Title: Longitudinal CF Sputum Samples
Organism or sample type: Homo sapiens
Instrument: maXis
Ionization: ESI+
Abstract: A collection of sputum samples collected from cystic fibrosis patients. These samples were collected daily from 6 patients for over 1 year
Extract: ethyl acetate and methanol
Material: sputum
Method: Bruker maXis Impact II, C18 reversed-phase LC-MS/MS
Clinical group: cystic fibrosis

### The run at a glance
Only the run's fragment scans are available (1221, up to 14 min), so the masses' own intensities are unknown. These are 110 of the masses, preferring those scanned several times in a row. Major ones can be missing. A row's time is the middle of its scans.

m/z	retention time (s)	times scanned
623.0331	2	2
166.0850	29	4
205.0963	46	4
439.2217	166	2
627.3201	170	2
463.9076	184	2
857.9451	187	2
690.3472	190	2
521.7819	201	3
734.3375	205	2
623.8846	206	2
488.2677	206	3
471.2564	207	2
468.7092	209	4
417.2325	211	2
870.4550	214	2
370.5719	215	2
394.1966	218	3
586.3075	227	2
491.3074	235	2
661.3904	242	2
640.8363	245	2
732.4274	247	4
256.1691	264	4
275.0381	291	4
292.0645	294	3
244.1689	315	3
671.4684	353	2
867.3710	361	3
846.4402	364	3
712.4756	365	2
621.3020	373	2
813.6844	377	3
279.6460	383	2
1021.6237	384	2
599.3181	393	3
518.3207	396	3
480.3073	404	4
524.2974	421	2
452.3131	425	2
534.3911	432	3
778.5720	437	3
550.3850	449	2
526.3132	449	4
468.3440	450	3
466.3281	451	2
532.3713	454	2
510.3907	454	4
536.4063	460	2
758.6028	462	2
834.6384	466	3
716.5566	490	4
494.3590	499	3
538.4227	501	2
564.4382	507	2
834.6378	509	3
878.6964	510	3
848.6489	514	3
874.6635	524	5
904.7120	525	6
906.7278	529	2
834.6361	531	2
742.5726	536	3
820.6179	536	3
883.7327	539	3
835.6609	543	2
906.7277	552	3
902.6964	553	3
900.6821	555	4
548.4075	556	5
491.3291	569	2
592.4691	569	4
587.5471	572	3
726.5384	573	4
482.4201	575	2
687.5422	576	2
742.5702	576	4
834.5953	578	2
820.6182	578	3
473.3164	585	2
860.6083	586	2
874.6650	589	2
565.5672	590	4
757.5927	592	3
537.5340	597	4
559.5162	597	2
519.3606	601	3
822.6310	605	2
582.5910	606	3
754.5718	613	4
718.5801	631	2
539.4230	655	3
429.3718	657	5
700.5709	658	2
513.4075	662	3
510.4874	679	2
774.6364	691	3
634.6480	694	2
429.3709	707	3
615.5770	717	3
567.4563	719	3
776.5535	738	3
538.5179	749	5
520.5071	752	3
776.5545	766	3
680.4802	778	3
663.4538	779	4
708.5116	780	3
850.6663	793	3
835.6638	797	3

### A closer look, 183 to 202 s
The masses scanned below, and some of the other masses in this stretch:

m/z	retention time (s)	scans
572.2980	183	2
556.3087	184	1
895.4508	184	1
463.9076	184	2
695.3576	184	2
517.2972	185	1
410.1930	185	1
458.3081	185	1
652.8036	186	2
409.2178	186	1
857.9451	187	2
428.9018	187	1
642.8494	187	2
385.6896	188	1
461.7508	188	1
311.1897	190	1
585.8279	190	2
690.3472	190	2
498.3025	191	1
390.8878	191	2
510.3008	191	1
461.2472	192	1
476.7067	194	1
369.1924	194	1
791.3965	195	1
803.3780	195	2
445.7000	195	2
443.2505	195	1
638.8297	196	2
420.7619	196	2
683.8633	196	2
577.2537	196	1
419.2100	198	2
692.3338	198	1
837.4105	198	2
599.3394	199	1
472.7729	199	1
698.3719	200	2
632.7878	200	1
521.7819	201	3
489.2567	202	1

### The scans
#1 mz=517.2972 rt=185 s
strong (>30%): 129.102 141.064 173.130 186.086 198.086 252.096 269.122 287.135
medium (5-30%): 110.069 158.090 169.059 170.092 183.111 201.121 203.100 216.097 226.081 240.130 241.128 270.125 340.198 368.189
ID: Likely formula C22H40N6O8 ([M+H]+, ion C22H41N6O8+). This scan alone may not settle the call. Estimated probability 0.78.
Fragment ions: 368.189: C16H26N5O5+ (C6H15NO3 lost); 340.198: C20H26N3O2+; 287.135: C13H21NO6+•; 252.096: C11H14N3O4+; 241.128: C10H17N4O3+; 226.081: C9H12N3O4+; 216.097: C8H14N3O4+; 198.086: C8H12N3O3+; 186.086: C7H12N3O3+; 183.111: C9H15N2O2+; 170.092: C7H12N3O2+; 169.059: C7H9N2O3+; 129.102: C6H13N2O+

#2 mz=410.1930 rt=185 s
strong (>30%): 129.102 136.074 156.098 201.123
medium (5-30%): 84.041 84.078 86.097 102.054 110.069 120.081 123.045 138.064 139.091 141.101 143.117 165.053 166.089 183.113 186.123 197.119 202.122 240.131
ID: [M+H]+ of C19H27N3O7; a weak lead is Leu-Asp-Tyr, CC(C)CC(N)C(=O)NC(CC(=O)O)C(=O)NC(Cc1ccc(O)cc1)C(=O)O or something close to it. Estimated probability 0.51. Likely class: Polypeptides.
Fragment ions: 240.131: C11H18N3O3+ (C8H10O4 lost); 202.122: C13H16NO+; 201.123: C9H17N2O3+; 197.119: C14H15N+•; 186.123: C8H16N3O2+; 165.053: C9H9O3+; 143.117: C7H15N2O+; 141.101: C7H13N2O+; 136.074: C8H10NO+; 129.102: C6H13N2O+; 120.081: C8H10N+; 102.054: C4H8NO2+

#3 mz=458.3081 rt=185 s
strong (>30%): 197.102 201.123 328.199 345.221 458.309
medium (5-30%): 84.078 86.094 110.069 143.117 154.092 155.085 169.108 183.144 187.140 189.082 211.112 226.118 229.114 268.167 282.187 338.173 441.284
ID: By mass alone: 155.085 C12H11+, 143.117 C7H15N2O+.

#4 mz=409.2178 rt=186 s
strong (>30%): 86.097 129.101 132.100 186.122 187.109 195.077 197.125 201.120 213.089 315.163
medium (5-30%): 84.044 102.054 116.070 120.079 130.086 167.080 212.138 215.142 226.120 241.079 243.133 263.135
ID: By mass alone: 130.086 C6H12NO2+, 129.101 C6H13N2O+, 120.079 C8H10N+, 116.070 C5H10NO2+, 102.054 C4H8NO2+, 84.044 C4H6NO+.

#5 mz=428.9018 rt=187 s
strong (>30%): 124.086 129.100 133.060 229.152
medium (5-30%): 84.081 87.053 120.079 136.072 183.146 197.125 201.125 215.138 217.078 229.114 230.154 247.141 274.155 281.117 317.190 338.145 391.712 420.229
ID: By mass alone: 124.086 C6H10N3+, 84.081 C5H10N+.

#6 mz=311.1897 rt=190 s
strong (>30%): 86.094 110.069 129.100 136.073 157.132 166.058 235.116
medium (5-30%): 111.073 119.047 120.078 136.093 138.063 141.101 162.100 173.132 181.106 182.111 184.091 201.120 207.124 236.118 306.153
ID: By mass alone: 162.100 C9H12N3+, 141.101 C7H13N2O+.

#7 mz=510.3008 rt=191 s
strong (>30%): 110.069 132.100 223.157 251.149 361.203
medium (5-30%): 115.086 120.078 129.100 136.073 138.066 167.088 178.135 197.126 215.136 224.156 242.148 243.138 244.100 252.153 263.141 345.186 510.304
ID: Likely formula C23H39N7O6 ([M+H]+, ion C23H40N7O6+). This scan alone may not settle the call. Estimated probability 0.70.
Fragment ions: 510.304: C23H40N7O6+ (precursor); 361.203: C13H27N7O5+•; 345.186: C13H25N6O5+ (C10H15NO lost); 251.149: C12H19N4O2+; 243.138: C16H19O2+; 242.148: C11H20N3O3+; 197.126: C10H17N2O2+; 138.066: C6H8N3O+; 132.100: C6H14NO2+; 115.086: C5H11N2O+

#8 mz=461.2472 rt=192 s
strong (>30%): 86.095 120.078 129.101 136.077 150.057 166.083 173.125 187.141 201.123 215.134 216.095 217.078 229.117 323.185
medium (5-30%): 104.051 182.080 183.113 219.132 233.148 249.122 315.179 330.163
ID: By mass alone: 129.101 C6H13N2O+, 86.095 C5H12N+.

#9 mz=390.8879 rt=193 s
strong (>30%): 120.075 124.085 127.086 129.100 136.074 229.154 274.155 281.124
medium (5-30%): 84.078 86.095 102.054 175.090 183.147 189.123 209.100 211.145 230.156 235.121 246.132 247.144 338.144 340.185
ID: By mass alone: 102.054 C4H8NO2+.

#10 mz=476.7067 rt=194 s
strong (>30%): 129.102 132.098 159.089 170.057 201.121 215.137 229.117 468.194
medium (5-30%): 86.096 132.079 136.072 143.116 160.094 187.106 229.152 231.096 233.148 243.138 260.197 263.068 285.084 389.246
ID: By mass alone: 132.079 C9H10N+, 129.102 C6H13N2O+, 86.096 C5H12N+.

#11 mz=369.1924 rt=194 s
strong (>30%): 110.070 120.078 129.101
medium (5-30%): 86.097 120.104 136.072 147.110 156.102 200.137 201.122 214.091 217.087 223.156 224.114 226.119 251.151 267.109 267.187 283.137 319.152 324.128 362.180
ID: By mass alone: 110.070 C5H8N3+, 86.097 C5H12N+.

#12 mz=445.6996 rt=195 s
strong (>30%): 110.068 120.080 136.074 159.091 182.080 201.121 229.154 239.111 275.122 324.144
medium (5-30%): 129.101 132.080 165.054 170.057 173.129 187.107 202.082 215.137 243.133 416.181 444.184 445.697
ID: By mass alone: 132.080 C9H10N+, 120.080 C8H10N+.

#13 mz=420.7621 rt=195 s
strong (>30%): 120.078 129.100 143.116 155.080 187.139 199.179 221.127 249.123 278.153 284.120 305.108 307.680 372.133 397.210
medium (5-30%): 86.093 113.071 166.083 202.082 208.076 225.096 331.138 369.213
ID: By mass alone: 113.071 C5H9N2O+.

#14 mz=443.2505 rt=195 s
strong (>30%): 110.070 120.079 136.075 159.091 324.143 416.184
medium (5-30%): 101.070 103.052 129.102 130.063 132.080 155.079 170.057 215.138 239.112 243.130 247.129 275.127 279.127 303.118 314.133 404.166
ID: By mass alone: 159.091 C10H11N2+, 132.080 C9H10N+, 129.102 C6H13N2O+, 110.070 C5H8N3+, 101.070 C4H9N2O+.

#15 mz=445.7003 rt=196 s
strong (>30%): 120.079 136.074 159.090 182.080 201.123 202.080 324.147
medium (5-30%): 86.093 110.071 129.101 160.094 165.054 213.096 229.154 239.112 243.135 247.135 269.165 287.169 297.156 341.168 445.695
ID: By mass alone: 159.090 C10H11N2+, 120.079 C8H10N+.

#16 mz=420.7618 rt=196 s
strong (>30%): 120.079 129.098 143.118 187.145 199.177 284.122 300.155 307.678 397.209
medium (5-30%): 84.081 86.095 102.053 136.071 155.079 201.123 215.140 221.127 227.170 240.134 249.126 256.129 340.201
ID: By mass alone: 143.118 C7H15N2O+, 86.095 C5H12N+, 84.081 C5H10N+.

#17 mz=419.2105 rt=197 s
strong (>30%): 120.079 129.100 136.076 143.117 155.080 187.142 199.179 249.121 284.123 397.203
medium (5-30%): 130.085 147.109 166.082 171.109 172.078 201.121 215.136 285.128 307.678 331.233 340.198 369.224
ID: Unknown.

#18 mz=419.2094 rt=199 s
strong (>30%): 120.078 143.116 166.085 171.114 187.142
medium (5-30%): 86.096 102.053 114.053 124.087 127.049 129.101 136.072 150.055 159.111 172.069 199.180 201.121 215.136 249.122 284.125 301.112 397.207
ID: By mass alone: 127.049 C5H7N2O2+, 86.096 C5H12N+.

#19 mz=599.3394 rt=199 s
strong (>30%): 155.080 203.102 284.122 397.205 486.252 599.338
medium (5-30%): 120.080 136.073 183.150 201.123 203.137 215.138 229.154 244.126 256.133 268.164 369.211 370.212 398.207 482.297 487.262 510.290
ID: Best ion formula, uncertain: C27H47N6O9+. Estimated probability 0.54.
Fragment ions: 599.338: C27H47N6O9+ (precursor); 510.290: C24H40N5O7+ (C3H7NO2 lost); 486.252: C21H36N5O8+ (C6H11NO lost); 397.205: C18H29N4O6+; 370.212: C23H30O4+•; 284.122: C12H18N3O5+; 268.164: C13H22N3O3+; 229.154: C11H21N2O3+; 215.138: C10H19N2O3+; 203.137: C9H19N2O3+; 201.123: C9H17N2O3+; 155.080: C7H11N2O2+; 120.080: C8H10N+

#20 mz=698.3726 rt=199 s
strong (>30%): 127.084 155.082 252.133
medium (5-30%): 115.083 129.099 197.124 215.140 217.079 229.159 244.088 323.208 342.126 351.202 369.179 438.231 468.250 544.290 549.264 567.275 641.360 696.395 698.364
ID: Likely formula C31H51N7O11 ([M+H]+, ion C31H52N7O11+). Estimated probability 0.70.
Fragment ions: 698.364: C31H52N7O11+ (precursor); 641.360: C30H51N5O10+•; 468.250: C19H38N3O10+; 323.208: C21H27N2O+; 252.133: C12H18N3O3+; 217.079: C6H11N5O4+•; 215.140: C13H17N3+•; 197.124: C5H17N4O4+

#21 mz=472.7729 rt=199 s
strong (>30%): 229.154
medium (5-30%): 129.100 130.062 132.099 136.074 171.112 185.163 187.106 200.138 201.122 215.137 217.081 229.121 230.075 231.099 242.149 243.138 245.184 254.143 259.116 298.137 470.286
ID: Unassigned.

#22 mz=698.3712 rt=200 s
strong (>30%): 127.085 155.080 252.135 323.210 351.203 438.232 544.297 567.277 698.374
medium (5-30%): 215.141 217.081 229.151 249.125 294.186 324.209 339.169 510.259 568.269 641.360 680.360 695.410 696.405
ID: Not annotated.

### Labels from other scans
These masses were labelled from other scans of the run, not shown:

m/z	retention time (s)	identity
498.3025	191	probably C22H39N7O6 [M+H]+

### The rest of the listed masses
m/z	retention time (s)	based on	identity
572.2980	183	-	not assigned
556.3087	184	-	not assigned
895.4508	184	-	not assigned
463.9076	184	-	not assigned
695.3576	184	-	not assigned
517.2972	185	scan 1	probably C22H40N6O8 [M+H]+
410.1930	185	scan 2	tentatively Leu-Asp-Tyr or an isomer, C19H27N3O7 [M+H]+
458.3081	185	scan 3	not assigned
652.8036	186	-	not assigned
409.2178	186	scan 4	not assigned
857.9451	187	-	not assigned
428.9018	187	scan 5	not assigned
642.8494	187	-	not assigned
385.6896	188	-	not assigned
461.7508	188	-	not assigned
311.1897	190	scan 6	not assigned
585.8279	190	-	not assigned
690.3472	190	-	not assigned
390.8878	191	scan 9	not assigned
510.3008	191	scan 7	probably C23H39N7O6 [M+H]+
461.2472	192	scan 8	not assigned
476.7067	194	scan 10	not assigned
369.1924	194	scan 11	not assigned
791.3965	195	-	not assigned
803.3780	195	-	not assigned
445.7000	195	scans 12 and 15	not assigned
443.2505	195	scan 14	not assigned
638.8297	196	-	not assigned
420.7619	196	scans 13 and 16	not assigned
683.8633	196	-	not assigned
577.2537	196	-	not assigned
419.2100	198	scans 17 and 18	not assigned
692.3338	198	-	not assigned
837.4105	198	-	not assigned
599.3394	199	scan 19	tentatively C27H47N6O9+
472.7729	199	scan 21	not assigned
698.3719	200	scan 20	probably C31H51N7O11 [M+H]+
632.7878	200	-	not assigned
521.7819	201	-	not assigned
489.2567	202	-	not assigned